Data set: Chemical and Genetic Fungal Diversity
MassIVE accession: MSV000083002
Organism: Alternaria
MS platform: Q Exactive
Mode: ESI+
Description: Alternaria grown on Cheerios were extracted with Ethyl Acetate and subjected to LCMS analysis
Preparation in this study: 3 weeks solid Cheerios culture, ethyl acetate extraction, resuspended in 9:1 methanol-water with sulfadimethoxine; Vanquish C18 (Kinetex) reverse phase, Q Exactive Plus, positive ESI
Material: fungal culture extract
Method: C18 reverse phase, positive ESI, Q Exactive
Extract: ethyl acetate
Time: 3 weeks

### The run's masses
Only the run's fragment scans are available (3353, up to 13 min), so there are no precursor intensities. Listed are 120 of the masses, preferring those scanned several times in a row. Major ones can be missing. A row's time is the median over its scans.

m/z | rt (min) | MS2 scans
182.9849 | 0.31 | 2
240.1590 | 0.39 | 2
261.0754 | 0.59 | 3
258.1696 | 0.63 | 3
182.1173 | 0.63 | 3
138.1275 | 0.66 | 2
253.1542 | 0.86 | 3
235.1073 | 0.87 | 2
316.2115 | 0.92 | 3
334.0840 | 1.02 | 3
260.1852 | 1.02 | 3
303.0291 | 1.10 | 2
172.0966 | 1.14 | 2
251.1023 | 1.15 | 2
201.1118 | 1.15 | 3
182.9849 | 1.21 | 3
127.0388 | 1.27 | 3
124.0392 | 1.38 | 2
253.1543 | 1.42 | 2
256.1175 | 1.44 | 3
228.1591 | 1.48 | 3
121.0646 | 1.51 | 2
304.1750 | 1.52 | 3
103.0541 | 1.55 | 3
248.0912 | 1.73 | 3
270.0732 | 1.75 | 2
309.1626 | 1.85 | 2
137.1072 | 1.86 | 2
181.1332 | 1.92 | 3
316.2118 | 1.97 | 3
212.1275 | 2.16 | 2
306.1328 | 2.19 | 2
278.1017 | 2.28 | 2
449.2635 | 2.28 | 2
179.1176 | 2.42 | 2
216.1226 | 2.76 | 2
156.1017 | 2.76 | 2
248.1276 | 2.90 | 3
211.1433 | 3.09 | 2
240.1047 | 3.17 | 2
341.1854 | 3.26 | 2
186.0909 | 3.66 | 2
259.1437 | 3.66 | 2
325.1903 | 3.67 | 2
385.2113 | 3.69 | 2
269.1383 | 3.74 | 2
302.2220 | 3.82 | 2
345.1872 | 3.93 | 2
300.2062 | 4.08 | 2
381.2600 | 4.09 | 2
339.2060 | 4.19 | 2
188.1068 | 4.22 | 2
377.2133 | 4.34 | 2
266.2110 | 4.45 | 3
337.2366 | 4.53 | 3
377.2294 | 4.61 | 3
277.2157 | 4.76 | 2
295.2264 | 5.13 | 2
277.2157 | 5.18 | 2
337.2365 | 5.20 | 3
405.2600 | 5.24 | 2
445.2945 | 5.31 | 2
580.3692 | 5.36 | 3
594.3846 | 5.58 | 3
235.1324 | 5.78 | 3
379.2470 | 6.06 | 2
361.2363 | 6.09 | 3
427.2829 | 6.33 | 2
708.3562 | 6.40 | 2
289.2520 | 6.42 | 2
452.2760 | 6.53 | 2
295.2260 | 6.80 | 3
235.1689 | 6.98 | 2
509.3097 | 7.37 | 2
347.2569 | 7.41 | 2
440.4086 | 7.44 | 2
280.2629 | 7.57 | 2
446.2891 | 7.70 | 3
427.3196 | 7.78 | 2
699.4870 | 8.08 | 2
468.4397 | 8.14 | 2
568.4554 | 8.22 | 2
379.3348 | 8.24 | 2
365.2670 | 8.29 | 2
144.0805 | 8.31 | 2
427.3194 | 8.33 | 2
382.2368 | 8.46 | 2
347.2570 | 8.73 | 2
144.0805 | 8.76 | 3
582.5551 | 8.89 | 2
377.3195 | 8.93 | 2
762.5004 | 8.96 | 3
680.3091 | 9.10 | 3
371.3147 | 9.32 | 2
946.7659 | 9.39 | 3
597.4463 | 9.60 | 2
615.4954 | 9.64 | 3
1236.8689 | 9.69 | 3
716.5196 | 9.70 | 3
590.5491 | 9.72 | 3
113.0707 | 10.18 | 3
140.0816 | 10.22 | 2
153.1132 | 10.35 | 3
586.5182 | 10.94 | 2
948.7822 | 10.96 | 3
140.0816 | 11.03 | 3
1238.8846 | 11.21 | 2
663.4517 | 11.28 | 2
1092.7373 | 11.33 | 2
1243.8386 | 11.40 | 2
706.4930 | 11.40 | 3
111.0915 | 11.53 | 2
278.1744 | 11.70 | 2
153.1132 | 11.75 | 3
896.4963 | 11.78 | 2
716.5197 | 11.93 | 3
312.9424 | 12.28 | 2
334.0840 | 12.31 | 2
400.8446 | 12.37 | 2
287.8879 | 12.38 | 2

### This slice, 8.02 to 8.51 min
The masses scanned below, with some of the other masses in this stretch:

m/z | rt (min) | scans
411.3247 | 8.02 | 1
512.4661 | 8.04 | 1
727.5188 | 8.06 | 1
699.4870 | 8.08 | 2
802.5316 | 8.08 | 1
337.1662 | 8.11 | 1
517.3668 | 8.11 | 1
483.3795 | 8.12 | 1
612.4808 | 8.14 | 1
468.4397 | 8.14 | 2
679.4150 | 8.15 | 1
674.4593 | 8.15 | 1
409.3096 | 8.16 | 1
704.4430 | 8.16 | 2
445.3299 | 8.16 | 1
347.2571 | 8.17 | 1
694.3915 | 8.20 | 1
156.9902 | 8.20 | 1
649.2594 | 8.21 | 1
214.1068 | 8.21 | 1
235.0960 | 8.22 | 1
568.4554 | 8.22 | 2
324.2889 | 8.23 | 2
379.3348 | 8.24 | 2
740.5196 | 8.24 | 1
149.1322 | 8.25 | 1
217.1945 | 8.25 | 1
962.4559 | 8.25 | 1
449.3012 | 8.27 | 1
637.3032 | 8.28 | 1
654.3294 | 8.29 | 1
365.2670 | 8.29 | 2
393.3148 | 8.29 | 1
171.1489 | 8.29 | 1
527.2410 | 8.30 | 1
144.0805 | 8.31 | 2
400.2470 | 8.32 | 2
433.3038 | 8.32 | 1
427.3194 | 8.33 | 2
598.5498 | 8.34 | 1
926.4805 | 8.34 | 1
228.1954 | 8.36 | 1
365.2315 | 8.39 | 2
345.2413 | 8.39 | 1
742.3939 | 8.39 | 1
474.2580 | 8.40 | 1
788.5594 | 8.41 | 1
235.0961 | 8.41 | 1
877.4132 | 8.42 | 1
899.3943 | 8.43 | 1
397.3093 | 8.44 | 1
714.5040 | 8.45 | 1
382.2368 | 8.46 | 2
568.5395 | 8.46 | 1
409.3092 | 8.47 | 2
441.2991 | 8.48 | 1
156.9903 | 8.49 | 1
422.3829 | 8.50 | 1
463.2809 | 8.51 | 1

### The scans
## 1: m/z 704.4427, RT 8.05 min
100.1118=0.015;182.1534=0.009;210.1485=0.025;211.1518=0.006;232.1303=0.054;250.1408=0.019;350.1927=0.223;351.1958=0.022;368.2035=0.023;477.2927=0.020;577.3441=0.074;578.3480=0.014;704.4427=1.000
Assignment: [M+Na]+ of Enniatin A (C36H63N3O9); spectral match. CCC(C)C1C(=O)OC(C(C)C)C(=O)N(C)C(C(C)CC)C(=O)OC(C(C)C)C(=O)N(C)C(C(C)CC)C(=O)OC(C(C)C)C(=O)N1C Isomers are not excluded. Compound class: Organic acids and derivatives > Peptidomimetics.
Assigned peaks:
- 704.4427 = precursor
- 577.3441 = C29H50N2NaO8+
- 477.2927 = C24H42N2NaO6+
- 368.2035 = C17H31NNaO6+
- 250.1408 = C12H21NNaO3+
- 232.1303 = C12H19NNaO2+
- 210.1485 = C12H20NO2+
- 182.1534 = C11H20NO+
- 100.1118 = C6H14N+

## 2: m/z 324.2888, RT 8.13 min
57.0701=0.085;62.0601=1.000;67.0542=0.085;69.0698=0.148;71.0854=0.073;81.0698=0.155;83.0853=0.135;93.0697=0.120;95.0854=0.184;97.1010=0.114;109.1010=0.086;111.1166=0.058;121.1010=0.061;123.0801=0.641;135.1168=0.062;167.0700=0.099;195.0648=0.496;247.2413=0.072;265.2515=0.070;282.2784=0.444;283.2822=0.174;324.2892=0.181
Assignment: N-acylethanolamine; NAE 18:2; C20H37NO2; [M+H]+.
Assigned peaks:
- 324.2892 = precursor
- 282.2784 = C18H36NO+ (loss of C2H2O)
- 265.2515 = C18H33O+ (loss of C2H5NO)
- 247.2413 = C18H31+ (loss of C2H7NO2)
- 135.1168 = C10H15+
- 123.0801 = C8H11O+
- 121.1010 = C9H13+
- 111.1166 = C8H15+
- 109.1010 = C8H13+
- 97.1010 = C7H13+
- 95.0854 = C7H11+
- 93.0697 = C7H9+
- 83.0853 = C6H11+
- 81.0698 = C6H9+
- 71.0854 = C5H11+
- 69.0698 = C5H9+
- 67.0542 = C5H7+
- 62.0601 = C2H8NO+
- 57.0701 = C4H9+

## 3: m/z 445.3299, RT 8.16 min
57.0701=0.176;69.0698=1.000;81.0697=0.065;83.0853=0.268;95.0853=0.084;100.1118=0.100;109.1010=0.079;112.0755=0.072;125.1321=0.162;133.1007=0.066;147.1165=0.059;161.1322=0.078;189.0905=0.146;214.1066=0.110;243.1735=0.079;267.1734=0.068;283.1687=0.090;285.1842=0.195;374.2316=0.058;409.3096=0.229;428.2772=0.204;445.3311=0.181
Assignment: Composition C28H45O4+; not identified further.
Assigned peaks:
- 445.3311 = precursor
- 409.3096 = C28H41O2+ (loss of 2 H2O)
- 285.1842 = C19H25O2+
- 243.1735 = C17H23O+
- 189.0905 = C12H13O2+
- 161.1322 = C12H17+
- 147.1165 = C11H15+
- 133.1007 = C10H13+
- 125.1321 = C9H17+
- 109.1010 = C8H13+
- 95.0853 = C7H11+
- 83.0853 = C6H11+
- 81.0697 = C6H9+
- 69.0698 = C5H9+
- 57.0701 = C4H9+

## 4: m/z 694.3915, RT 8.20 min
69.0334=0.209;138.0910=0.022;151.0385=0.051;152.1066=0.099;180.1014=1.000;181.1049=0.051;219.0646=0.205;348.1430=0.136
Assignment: Small ions: 152.1066 C9H14NO+, 69.0334 C4H5O+.

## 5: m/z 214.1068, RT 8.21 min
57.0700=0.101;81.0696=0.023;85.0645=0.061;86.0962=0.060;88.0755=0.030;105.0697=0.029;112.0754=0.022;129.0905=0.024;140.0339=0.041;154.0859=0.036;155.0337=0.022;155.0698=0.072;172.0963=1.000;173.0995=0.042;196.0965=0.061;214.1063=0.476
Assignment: Composition C10H16NO4+; not identified further.
Assigned peaks:
- 214.1063 = precursor
- 196.0965 = C10H14NO3+ (loss of H2O)
- 172.0963 = C8H14NO3+ (loss of C2H2O)
- 155.0698 = C8H11O3+ (loss of C2H5NO)
- 140.0339 = C6H6NO3+ (loss of C4H10O)
- 86.0962 = C5H12N+
- 85.0645 = C5H9O+
- 57.0700 = C4H9+

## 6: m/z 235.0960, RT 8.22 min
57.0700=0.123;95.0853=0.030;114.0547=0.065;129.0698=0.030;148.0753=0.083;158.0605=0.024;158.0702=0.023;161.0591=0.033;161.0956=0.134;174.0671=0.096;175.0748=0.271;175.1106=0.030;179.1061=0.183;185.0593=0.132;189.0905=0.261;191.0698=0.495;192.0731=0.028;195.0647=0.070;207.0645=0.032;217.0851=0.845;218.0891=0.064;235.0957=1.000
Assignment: C13H15O4+; most likely C13H14O4 as [M+H]+. No structure assigned.
Assigned peaks:
- 235.0957 = precursor
- 217.0851 = C13H13O3+ (loss of H2O)
- 195.0647 = C10H11O4+ (loss of C3H4)
- 191.0698 = C11H11O3+ (loss of C2H4O)
- 189.0905 = C12H13O2+ (loss of CH2O2)
- 185.0593 = C12H9O2+
- 179.1061 = C11H15O2+ (loss of C2O2)
- 175.0748 = C11H11O2+ (loss of C2H4O2)
- 174.0671 = C11H10O2+•
- 161.0956 = C11H13O+ (loss of C2H2O3)
- 57.0700 = C4H9+

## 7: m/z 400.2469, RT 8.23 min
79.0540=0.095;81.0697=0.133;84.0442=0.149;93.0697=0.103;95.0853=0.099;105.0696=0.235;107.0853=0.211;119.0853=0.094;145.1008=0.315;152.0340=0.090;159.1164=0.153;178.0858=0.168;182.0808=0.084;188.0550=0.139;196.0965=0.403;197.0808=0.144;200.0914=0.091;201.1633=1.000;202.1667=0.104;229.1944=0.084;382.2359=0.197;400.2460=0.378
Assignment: [M+H]+ of C24H33NO4. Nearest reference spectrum Altersetin, CC=CC=CC1C=CC2CC(C)CCC2C1(C)C(O)=C1C(=O)C(C(C)O)N=C1O; the fit is partial, so an isomer is as likely. Alternative with the same formula: CC=CC=CC1C=CC2CC(C)CCC2C1(C)C(=O)c1c(O)[nH]c(C(C)O)c1O. (Organoheterocyclic compounds > Pyrrolines).
Assigned peaks:
- 400.2460 = precursor
- 382.2359 = C24H32NO3+ (loss of H2O)
- 201.1633 = C15H21+
- 196.0965 = C10H14NO3+
- 182.0808 = C9H12NO3+
- 178.0858 = C10H12NO2+
- 159.1164 = C12H15+
- 152.0340 = C7H6NO3+
- 145.1008 = C11H13+
- 119.0853 = C9H11+
- 107.0853 = C8H11+
- 105.0696 = C8H9+
- 95.0853 = C7H11+
- 93.0697 = C7H9+
- 84.0442 = C4H6NO+
- 81.0697 = C6H9+
- 79.0540 = C6H7+

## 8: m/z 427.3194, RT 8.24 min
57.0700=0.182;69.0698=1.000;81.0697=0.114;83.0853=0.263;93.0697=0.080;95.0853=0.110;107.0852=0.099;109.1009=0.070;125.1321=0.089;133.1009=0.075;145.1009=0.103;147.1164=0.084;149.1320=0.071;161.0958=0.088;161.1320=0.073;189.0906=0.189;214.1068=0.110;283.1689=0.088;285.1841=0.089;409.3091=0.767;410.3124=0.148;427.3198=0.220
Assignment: C28H43O3+; most likely C28H42O3 as [M+H]+. No structure assigned. Likely class: Steroids and steroid derivatives.
Assigned peaks:
- 427.3198 = precursor
- 409.3091 = C28H41O2+ (loss of H2O)
- 285.1841 = C19H25O2+
- 283.1689 = C19H23O2+
- 189.0906 = C12H13O2+
- 161.1320 = C12H17+
- 161.0958 = C11H13O+
- 149.1320 = C11H17+
- 147.1164 = C11H15+
- 145.1009 = C11H13+
- 133.1009 = C10H13+
- 125.1321 = C9H17+
- 109.1009 = C8H13+
- 107.0852 = C8H11+
- 95.0853 = C7H11+
- 93.0697 = C7H9+
- 83.0853 = C6H11+
- 81.0697 = C6H9+
- 69.0698 = C5H9+
- 57.0700 = C4H9+
Candidates for C28H42O3 [M+H]+, with the chance of each:
- 5,8-Epidioxyergosta-6,9(11),22-trien-3-ol, CC(C)C(C)C=CC(C)C1CCC2C34C=CC5(CC(O)CCC5(C)C3=CCC12C)OO4 0.07
- CC(C)C(C)C=CC(C)C1CCC2C3C(=O)C4OC45CC(O)CCC5(C)C3=CCC12C 0.06
- not listed 0.87

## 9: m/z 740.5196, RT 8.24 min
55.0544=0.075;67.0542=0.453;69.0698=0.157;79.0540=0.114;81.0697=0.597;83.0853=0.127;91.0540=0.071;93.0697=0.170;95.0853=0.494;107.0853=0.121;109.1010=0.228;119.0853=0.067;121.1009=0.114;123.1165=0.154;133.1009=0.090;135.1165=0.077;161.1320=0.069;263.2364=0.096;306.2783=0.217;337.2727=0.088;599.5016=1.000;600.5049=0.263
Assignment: Level 3: PE 36:4 | C41H74NO8P | [M+H]+.
Assigned peaks:
- 599.5016 = C39H67O4+
- 337.2727 = C21H37O3+
- 306.2783 = C20H36NO+
- 263.2364 = C18H31O+
- 161.1320 = C12H17+
- 135.1165 = C10H15+
- 133.1009 = C10H13+
- 123.1165 = C9H15+
- 121.1009 = C9H13+
- 119.0853 = C9H11+
- 109.1010 = C8H13+
- 107.0853 = C8H11+
- 95.0853 = C7H11+
- 93.0697 = C7H9+
- 91.0540 = C7H7+
- 83.0853 = C6H11+
- 81.0697 = C6H9+
- 79.0540 = C6H7+
- 69.0698 = C5H9+
- 67.0542 = C5H7+
- 55.0544 = C4H7+

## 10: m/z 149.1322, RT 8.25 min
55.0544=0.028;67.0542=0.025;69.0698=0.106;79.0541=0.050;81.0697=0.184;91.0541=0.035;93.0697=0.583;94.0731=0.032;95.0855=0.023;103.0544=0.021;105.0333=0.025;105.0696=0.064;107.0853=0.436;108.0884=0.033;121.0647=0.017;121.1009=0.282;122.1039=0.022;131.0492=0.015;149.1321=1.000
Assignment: Composition C11H17+; not identified further.
Assigned peaks:
- 149.1321 = precursor
- 121.1009 = C9H13+ (loss of C2H4)
- 107.0853 = C8H11+ (loss of C3H6)
- 105.0696 = C8H9+ (loss of C3H8)
- 93.0697 = C7H9+ (loss of C4H8)
- 91.0541 = C7H7+ (loss of C4H10)
- 81.0697 = C6H9+ (loss of C5H8)
- 79.0541 = C6H7+ (loss of C5H10)
- 69.0698 = C5H9+ (loss of C6H8)
- 67.0542 = C5H7+ (loss of C6H10)
- 55.0544 = C4H7+ (loss of C7H10)

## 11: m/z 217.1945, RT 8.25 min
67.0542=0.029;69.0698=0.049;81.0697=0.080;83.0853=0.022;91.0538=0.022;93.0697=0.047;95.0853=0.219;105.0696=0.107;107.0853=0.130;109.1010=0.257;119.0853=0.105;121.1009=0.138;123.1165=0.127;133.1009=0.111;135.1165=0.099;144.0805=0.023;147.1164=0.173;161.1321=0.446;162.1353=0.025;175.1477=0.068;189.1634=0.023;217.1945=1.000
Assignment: Composition C16H25+; not identified further.
Assigned peaks:
- 217.1945 = precursor
- 189.1634 = C14H21+ (loss of C2H4)
- 175.1477 = C13H19+ (loss of C3H6)
- 161.1321 = C12H17+ (loss of C4H8)
- 147.1164 = C11H15+ (loss of C5H10)
- 135.1165 = C10H15+ (loss of C6H10)
- 133.1009 = C10H13+ (loss of C6H12)
- 123.1165 = C9H15+ (loss of C7H10)
- 121.1009 = C9H13+ (loss of C7H12)
- 119.0853 = C9H11+ (loss of C7H14)
- 109.1010 = C8H13+
- 107.0853 = C8H11+
- 105.0696 = C8H9+
- 95.0853 = C7H11+
- 93.0697 = C7H9+
- 91.0538 = C7H7+
- 83.0853 = C6H11+
- 81.0697 = C6H9+
- 69.0698 = C5H9+
- 67.0542 = C5H7+

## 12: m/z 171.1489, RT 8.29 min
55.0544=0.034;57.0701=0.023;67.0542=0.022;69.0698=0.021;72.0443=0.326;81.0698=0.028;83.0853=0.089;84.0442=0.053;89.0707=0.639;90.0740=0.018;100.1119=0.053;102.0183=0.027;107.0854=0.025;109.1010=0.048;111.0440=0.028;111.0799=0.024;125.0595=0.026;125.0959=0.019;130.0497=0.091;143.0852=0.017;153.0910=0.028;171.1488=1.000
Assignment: C9H19N2O+; most likely C9H18N2O as [M+H]+. No structure assigned.
Assigned peaks:
- 171.1488 = precursor
- 109.1010 = C8H13+ (loss of CH6N2O)
- 100.1119 = C6H14N+ (loss of C3H5NO)
- 89.0707 = C3H9N2O+ (loss of C6H10)
- 84.0442 = C4H6NO+ (loss of C5H13N)
- 83.0853 = C6H11+ (loss of C3H8N2O)
- 81.0698 = C6H9+ (loss of C3H10N2O)
- 72.0443 = C3H6NO+ (loss of C6H13N)
- 55.0544 = C4H7+
Candidates for C9H18N2O [M+H]+, with the chance of each:
- 3-Cyclohexyl-1,1-dimethylurea, CN(C)C(=O)NC1CCCCC1 0.14
- not listed 0.86

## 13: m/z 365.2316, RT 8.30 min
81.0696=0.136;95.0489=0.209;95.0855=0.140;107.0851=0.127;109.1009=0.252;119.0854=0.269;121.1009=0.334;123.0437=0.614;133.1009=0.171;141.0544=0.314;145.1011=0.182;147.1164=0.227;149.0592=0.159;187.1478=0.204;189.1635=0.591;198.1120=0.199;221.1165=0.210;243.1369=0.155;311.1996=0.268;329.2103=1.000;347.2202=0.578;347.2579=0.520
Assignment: Composition C21H33O5+; not identified further.
Assigned peaks:
- 347.2202 = C21H31O4+ (loss of H2O)
- 329.2103 = C21H29O3+ (loss of 2 H2O)
- 311.1996 = C21H27O2+ (loss of 3 H2O)
- 221.1165 = C13H17O3+
- 189.1635 = C14H21+
- 187.1478 = C14H19+
- 149.0592 = C9H9O2+
- 147.1164 = C11H15+
- 145.1011 = C11H13+
- 141.0544 = C7H9O3+
- 133.1009 = C10H13+
- 123.0437 = C7H7O2+
- 121.1009 = C9H13+
- 119.0854 = C9H11+
- 109.1009 = C8H13+
- 107.0851 = C8H11+
- 95.0855 = C7H11+
- 95.0489 = C6H7O+
- 81.0696 = C6H9+

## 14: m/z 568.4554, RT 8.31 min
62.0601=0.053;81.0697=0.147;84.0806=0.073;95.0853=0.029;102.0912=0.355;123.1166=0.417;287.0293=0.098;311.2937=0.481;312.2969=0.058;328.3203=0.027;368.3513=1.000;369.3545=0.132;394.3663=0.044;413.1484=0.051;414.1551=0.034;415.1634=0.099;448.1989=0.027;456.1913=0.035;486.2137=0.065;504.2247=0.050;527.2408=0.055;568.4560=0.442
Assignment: C33H62NO6+; most likely C33H61NO6 as [M+H]+. No structure assigned. Likely class: Fatty Acyls.
Assigned peaks:
- 568.4560 = precursor
- 394.3663 = C25H48NO2+
- 368.3513 = C23H46NO2+
- 311.2937 = C20H39O2+
- 123.1166 = C9H15+
- 102.0912 = C5H12NO+
- 84.0806 = C5H10N+
- 81.0697 = C6H9+
- 62.0601 = C2H8NO+
Candidates for C33H61NO6 [M+H]+, with the chance of each:
- CCCCCCCCCCCCCCCCCC(=O)OCCN1C(C)(C)CC(OC(=O)CCC(=O)O)CC1(C)C (in silico) 0.22
- not listed 0.78

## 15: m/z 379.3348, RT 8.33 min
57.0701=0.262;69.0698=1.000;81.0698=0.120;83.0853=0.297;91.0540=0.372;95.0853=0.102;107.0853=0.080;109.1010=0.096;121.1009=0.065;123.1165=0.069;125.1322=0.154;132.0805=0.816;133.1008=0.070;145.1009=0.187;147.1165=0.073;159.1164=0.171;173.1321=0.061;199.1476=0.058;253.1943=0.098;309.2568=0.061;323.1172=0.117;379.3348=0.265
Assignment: Composition C28H43+; not identified further. Likely class: Steroids and steroid derivatives.
Assigned peaks:
- 379.3348 = precursor
- 309.2568 = C23H33+ (loss of C5H10)
- 253.1943 = C19H25+
- 199.1476 = C15H19+
- 173.1321 = C13H17+
- 159.1164 = C12H15+
- 147.1165 = C11H15+
- 145.1009 = C11H13+
- 133.1008 = C10H13+
- 125.1322 = C9H17+
- 123.1165 = C9H15+
- 121.1009 = C9H13+
- 109.1010 = C8H13+
- 107.0853 = C8H11+
- 95.0853 = C7H11+
- 91.0540 = C7H7+
- 83.0853 = C6H11+
- 81.0698 = C6H9+
- 69.0698 = C5H9+
- 57.0701 = C4H9+
Candidates, with the chance of each:
- Ergosterol, CC(C)C(C)C=CC(C)C1CCC2C3=CC=C4CC(O)CCC4(C)C3CCC21C as [M+H-H2O]+ 0.26
- CC(C)C(C)C=CC(C)C1CCC2C3C(O)C=C4CC(O)CCC4(C)C3CCC12C as [M+H-2H2O]+ 0.08
- CC1=C(C=CC2=CCCC3(C)C2CCC3C(C)C=CC(C)C(C)C)CC(O)CC1 as [M+H-H2O]+ 0.04
- ergosta-7,22-diene-3beta,6beta-diol, CC(C)C(C)C=CC(C)C1CCC2C3=CC(O)C4CC(O)CCC4(C)C3CCC21C as [M+H-2H2O]+ 0.03
- not listed 0.59

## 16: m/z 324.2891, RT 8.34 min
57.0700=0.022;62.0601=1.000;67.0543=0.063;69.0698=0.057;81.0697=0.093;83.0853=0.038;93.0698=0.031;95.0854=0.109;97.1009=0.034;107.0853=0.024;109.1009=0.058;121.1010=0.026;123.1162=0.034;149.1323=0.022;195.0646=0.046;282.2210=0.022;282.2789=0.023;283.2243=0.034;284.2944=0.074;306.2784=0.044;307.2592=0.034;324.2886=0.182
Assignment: [M+H]+ of NAE 18:2, C20H37NO2.
Assigned peaks:
- 324.2886 = precursor
- 306.2784 = C20H36NO+ (loss of H2O)
- 109.1009 = C8H13+
- 95.0854 = C7H11+
- 81.0697 = C6H9+
- 69.0698 = C5H9+
- 67.0543 = C5H7+
- 62.0601 = C2H8NO+

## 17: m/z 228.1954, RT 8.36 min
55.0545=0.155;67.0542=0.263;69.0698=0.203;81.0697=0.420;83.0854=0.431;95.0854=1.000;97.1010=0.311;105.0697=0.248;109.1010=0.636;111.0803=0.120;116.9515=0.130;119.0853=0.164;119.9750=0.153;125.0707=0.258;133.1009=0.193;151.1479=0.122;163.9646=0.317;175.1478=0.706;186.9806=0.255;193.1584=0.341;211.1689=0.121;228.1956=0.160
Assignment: Composition C13H26NO2+; not identified further. Likely class: Fatty Acyls.
Assigned peaks:
- 228.1956 = precursor
- 211.1689 = C13H23O2+ (loss of NH3)
- 193.1584 = C13H21O+ (loss of H2O + NH3)
- 175.1478 = C13H19+ (loss of 2 H2O + NH3)
- 151.1479 = C11H19+ (loss of C2H7NO2)
- 133.1009 = C10H13+
- 119.0853 = C9H11+
- 111.0803 = C7H11O+
- 109.1010 = C8H13+
- 105.0697 = C8H9+
- 97.1010 = C7H13+
- 95.0854 = C7H11+
- 83.0854 = C6H11+
- 81.0697 = C6H9+
- 69.0698 = C5H9+
- 67.0542 = C5H7+
- 55.0545 = C4H7+

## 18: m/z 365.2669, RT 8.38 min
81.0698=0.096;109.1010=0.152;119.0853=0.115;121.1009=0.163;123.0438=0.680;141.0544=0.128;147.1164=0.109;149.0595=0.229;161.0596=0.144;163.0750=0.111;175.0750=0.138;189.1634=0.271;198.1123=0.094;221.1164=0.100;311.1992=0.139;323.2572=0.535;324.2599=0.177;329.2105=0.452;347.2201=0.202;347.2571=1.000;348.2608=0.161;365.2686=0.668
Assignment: Composition C22H37O4+; not identified further.
Assigned peaks:
- 365.2686 = precursor
- 347.2571 = C22H35O3+ (loss of H2O)
- 323.2572 = C20H35O3+ (loss of C2H2O)
- 221.1164 = C13H17O3+
- 189.1634 = C14H21+
- 175.0750 = C11H11O2+
- 163.0750 = C10H11O2+
- 161.0596 = C10H9O2+
- 149.0595 = C9H9O2+
- 147.1164 = C11H15+
- 141.0544 = C7H9O3+
- 123.0438 = C7H7O2+
- 121.1009 = C9H13+
- 119.0853 = C9H11+
- 109.1010 = C8H13+
- 81.0698 = C6H9+

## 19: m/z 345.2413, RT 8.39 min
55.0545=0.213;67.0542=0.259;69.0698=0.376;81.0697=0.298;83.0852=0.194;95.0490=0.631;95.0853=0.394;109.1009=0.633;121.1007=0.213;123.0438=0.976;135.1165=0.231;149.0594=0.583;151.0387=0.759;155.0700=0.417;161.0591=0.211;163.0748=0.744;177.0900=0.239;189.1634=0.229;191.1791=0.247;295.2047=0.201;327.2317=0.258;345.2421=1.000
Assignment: Composition C22H33O3+; not identified further. Likely class: Prenol lipids.
Assigned peaks:
- 345.2421 = precursor
- 327.2317 = C22H31O2+ (loss of H2O)
- 295.2047 = C21H27O+
- 191.1791 = C14H23+
- 189.1634 = C14H21+
- 177.0900 = C11H13O2+
- 163.0748 = C10H11O2+
- 161.0591 = C10H9O2+
- 155.0700 = C8H11O3+
- 151.0387 = C8H7O3+
- 149.0594 = C9H9O2+
- 135.1165 = C10H15+
- 123.0438 = C7H7O2+
- 121.1007 = C9H13+
- 109.1009 = C8H13+
- 95.0853 = C7H11+
- 95.0490 = C6H7O+
- 83.0852 = C6H11+
- 81.0697 = C6H9+
- 69.0698 = C5H9+
- 67.0542 = C5H7+
- 55.0545 = C4H7+

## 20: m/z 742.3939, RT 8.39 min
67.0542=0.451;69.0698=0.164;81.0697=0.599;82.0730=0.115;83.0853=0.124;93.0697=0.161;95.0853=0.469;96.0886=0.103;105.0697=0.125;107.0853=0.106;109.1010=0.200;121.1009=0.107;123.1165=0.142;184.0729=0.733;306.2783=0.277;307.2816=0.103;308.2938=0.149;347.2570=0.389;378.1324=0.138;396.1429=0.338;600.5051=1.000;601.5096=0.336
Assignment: Small ions: 123.1165 C9H15+, 121.1009 C9H13+, 109.1010 C8H13+, 107.0853 C8H11+, 105.0697 C8H9+, 95.0853 C7H11+, 93.0697 C7H9+, 83.0853 C6H11+, 81.0697 C6H9+, 69.0698 C5H9+, 67.0542 C5H7+.

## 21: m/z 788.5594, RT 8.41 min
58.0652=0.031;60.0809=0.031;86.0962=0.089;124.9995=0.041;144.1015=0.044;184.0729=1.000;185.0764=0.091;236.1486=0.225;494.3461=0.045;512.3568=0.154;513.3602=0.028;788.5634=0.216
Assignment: [M+H]+ of PC O-38:8, C46H78NO7P (rule-based lipid annotation).
Assigned peaks:
- 788.5634 = precursor
- 184.0729 = C5H15NO4P+
- 144.1015 = C7H14NO2+
- 124.9995 = C2H6O4P+
- 86.0962 = C5H12N+

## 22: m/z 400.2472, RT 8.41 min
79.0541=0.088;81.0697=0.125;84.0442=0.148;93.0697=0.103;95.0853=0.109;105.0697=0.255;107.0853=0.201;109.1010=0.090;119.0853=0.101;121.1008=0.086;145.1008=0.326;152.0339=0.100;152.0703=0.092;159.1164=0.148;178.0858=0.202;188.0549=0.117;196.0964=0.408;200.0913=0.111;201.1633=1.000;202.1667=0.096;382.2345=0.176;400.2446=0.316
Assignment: [M+H]+ of C24H33NO4. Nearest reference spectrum Altersetin, CC=CC=CC1C=CC2CC(C)CCC2C1(C)C(O)=C1C(=O)C(C(C)O)N=C1O; the fit is partial, so an isomer is as likely. Ambiguous: CC=CC=CC1C=CC2CC(C)CCC2C1(C)C(=O)c1c(O)[nH]c(C(C)O)c1O fits too. Compound class: Organoheterocyclic compounds / Pyrrolines.
Assigned peaks:
- 400.2446 = precursor
- 201.1633 = C15H21+
- 196.0964 = C10H14NO3+
- 178.0858 = C10H12NO2+
- 159.1164 = C12H15+
- 152.0703 = C8H10NO2+
- 152.0339 = C7H6NO3+
- 145.1008 = C11H13+
- 121.1008 = C9H13+
- 119.0853 = C9H11+
- 109.1010 = C8H13+
- 107.0853 = C8H11+
- 105.0697 = C8H9+
- 95.0853 = C7H11+
- 93.0697 = C7H9+
- 84.0442 = C4H6NO+
- 81.0697 = C6H9+
- 79.0541 = C6H7+

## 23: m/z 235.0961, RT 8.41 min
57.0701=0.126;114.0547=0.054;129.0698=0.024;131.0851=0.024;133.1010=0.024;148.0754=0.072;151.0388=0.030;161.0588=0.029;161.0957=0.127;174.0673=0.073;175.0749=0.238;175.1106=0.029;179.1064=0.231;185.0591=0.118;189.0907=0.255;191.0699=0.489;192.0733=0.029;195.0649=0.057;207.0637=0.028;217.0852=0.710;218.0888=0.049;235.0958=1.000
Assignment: C13H15O4+; most likely C13H14O4 as [M+H]+. No structure assigned.
Assigned peaks:
- 235.0958 = precursor
- 217.0852 = C13H13O3+ (loss of H2O)
- 195.0649 = C10H11O4+ (loss of C3H4)
- 191.0699 = C11H11O3+ (loss of C2H4O)
- 189.0907 = C12H13O2+ (loss of CH2O2)
- 185.0591 = C12H9O2+
- 179.1064 = C11H15O2+ (loss of C2O2)
- 175.0749 = C11H11O2+ (loss of C2H4O2)
- 174.0673 = C11H10O2+•
- 161.0957 = C11H13O+ (loss of C2H2O3)
- 161.0588 = C10H9O2+ (loss of C3H6O2)
- 151.0388 = C8H7O3+ (loss of C5H8O)
- 57.0701 = C4H9+

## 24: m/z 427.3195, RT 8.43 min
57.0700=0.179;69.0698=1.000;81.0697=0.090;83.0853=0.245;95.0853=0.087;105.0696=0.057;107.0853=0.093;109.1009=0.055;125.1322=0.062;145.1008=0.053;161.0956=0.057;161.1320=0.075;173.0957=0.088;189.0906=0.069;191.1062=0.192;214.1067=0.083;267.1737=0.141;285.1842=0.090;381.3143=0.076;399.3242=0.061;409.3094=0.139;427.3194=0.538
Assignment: C28H43O3+; most likely C28H42O3 as [M+H]+. No structure assigned. Likely class: Steroids and steroid derivatives.
Assigned peaks:
- 427.3194 = precursor
- 409.3094 = C28H41O2+ (loss of H2O)
- 399.3242 = C27H43O2+ (loss of CO)
- 381.3143 = C27H41O+ (loss of CH2O2)
- 285.1842 = C19H25O2+
- 267.1737 = C19H23O+
- 191.1062 = C12H15O2+
- 189.0906 = C12H13O2+
- 173.0957 = C12H13O+
- 161.1320 = C12H17+
- 161.0956 = C11H13O+
- 145.1008 = C11H13+
- 125.1322 = C9H17+
- 109.1009 = C8H13+
- 107.0853 = C8H11+
- 105.0696 = C8H9+
- 95.0853 = C7H11+
- 83.0853 = C6H11+
- 81.0697 = C6H9+
- 69.0698 = C5H9+
- 57.0700 = C4H9+
Candidates for C28H42O3 [M+H]+, with the chance of each:
- 5,8-Epidioxyergosta-6,9(11),22-trien-3-ol, CC(C)C(C)C=CC(C)C1CCC2C34C=CC5(CC(O)CCC5(C)C3=CCC12C)OO4 0.07
- CC(C)C(C)C=CC(C)C1CCC2C3C(=O)C4OC45CC(O)CCC5(C)C3=CCC12C 0.06
- not listed 0.87

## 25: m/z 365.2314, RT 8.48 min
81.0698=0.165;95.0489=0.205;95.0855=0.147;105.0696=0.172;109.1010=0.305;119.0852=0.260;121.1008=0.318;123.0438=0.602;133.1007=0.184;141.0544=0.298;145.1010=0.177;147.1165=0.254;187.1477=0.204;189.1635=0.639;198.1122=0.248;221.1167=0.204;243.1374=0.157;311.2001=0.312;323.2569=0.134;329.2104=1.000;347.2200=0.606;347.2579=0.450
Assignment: Composition C21H33O5+; not identified further.
Assigned peaks:
- 347.2200 = C21H31O4+ (loss of H2O)
- 329.2104 = C21H29O3+ (loss of 2 H2O)
- 311.2001 = C21H27O2+ (loss of 3 H2O)
- 221.1167 = C13H17O3+
- 189.1635 = C14H21+
- 187.1477 = C14H19+
- 147.1165 = C11H15+
- 145.1010 = C11H13+
- 141.0544 = C7H9O3+
- 133.1007 = C10H13+
- 123.0438 = C7H7O2+
- 121.1008 = C9H13+
- 119.0852 = C9H11+
- 109.1010 = C8H13+
- 105.0696 = C8H9+
- 95.0855 = C7H11+
- 95.0489 = C6H7O+
- 81.0698 = C6H9+

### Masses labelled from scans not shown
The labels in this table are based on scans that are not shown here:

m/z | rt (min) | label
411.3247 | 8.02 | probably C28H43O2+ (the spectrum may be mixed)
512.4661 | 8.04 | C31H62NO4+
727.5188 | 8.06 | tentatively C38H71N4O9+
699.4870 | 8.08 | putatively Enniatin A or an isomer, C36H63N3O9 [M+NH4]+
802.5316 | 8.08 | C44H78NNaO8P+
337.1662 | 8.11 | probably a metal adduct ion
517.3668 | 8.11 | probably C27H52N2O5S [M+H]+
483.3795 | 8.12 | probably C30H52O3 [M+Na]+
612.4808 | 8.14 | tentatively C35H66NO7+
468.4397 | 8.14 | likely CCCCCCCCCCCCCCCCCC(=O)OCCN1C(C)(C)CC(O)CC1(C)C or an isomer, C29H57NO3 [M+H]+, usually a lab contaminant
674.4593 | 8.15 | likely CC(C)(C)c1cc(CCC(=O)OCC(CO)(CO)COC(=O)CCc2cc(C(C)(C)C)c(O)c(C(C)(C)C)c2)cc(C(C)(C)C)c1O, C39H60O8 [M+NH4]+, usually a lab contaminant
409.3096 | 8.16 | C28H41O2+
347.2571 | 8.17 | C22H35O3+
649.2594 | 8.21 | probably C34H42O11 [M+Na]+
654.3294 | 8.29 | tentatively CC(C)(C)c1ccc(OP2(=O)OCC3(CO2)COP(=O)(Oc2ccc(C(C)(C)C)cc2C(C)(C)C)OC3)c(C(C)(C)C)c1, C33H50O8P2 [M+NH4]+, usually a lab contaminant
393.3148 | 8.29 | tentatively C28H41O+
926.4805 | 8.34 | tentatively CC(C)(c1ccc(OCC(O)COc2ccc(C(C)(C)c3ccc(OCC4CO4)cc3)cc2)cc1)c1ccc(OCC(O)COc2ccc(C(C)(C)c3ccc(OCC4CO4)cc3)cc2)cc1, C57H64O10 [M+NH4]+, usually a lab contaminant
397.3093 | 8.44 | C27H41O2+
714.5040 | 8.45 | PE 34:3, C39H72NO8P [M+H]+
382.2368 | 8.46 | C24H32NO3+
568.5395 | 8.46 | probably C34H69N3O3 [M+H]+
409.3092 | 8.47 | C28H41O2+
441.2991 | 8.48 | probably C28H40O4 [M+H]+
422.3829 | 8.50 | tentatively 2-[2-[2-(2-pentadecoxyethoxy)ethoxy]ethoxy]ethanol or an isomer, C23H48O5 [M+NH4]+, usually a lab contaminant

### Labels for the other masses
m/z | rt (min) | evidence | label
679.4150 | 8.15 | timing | probably [M+Na]+ of the molecule that gives 674.4593 (C39H60O8), usually a lab contaminant
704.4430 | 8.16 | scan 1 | putatively Enniatin A or an isomer, C36H63N3O9 [M+Na]+
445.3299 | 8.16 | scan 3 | C28H45O4+
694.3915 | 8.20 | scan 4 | unknown
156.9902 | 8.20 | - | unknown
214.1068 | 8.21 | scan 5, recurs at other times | C10H16NO4+ (perhaps background, or a peak's tail)
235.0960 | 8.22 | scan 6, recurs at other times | probably C13H14O4 [M+H]+ (perhaps background, or a peak's tail)
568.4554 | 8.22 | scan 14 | probably C33H61NO6 [M+H]+
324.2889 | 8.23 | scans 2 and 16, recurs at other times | NAE 18:2, C20H37NO2 [M+H]+ (perhaps background, or a peak's tail)
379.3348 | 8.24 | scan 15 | C28H43+
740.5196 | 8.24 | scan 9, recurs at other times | PE 36:4, C41H74NO8P [M+H]+ (perhaps background, or a peak's tail)
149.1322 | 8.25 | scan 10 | C11H17+
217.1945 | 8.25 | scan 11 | C16H25+
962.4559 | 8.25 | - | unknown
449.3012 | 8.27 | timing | probably [M+Na]+ of the molecule that gives 427.3194 (C28H42O3)
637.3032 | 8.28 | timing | probably [M+H]+ of the molecule that gives 654.3294 (C33H50O8P2), usually a lab contaminant
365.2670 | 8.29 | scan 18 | C22H37O4+
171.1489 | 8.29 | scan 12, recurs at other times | probably C9H18N2O [M+H]+ (perhaps background, or a peak's tail)
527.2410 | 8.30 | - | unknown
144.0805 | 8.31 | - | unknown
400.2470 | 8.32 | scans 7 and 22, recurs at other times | tentatively Altersetin or an isomer, C24H33NO4 [M+H]+ (perhaps background, or a peak's tail)
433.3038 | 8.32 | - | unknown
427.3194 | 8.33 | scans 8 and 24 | probably C28H42O3 [M+H]+
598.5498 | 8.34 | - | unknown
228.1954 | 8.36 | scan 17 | C13H26NO2+
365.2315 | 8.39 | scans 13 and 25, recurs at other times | C21H33O5+ (perhaps background, or a peak's tail)
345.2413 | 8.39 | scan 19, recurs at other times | C22H33O3+ (perhaps background, or a peak's tail)
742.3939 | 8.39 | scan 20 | unknown
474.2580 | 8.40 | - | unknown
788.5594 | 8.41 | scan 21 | PC O-38:8, C46H78NO7P [M+H]+
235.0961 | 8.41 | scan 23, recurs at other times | probably C13H14O4 [M+H]+ (perhaps background, or a peak's tail)
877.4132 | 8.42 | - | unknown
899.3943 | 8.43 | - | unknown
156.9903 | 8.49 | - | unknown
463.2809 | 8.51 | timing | probably [M+Na]+ of the molecule that gives 441.2991 (C28H40O4)

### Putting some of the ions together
- At 8.15 min, 2 masses probably come from one molecule, likely CC(C)(C)c1cc(CCC(=O)OCC(CO)(CO)COC(=O)CCc2cc(C(C)(C)C)c(O)c(C(C)(C)C)c2)cc(C(C)(C)C)c1O (C39H60O8), usually a lab contaminant: 674.4593 [M+NH4]+ and 679.4150 [M+Na]+.
- At 8.29 min, 2 masses probably come from one molecule, tentatively CC(C)(C)c1ccc(OP2(=O)OCC3(CO2)COP(=O)(Oc2ccc(C(C)(C)C)cc2C(C)(C)C)OC3)c(C(C)(C)C)c1 (C33H50O8P2), usually a lab contaminant: 654.3294 [M+NH4]+ and 637.3032 [M+H]+.
- At 8.33 min, 2 masses probably come from one molecule, C28H42O3: 427.3194 [M+H]+ and 449.3012 [M+Na]+.
- At 8.48 min, 2 masses probably come from one molecule, C28H40O4: 441.2991 [M+H]+ and 463.2809 [M+Na]+.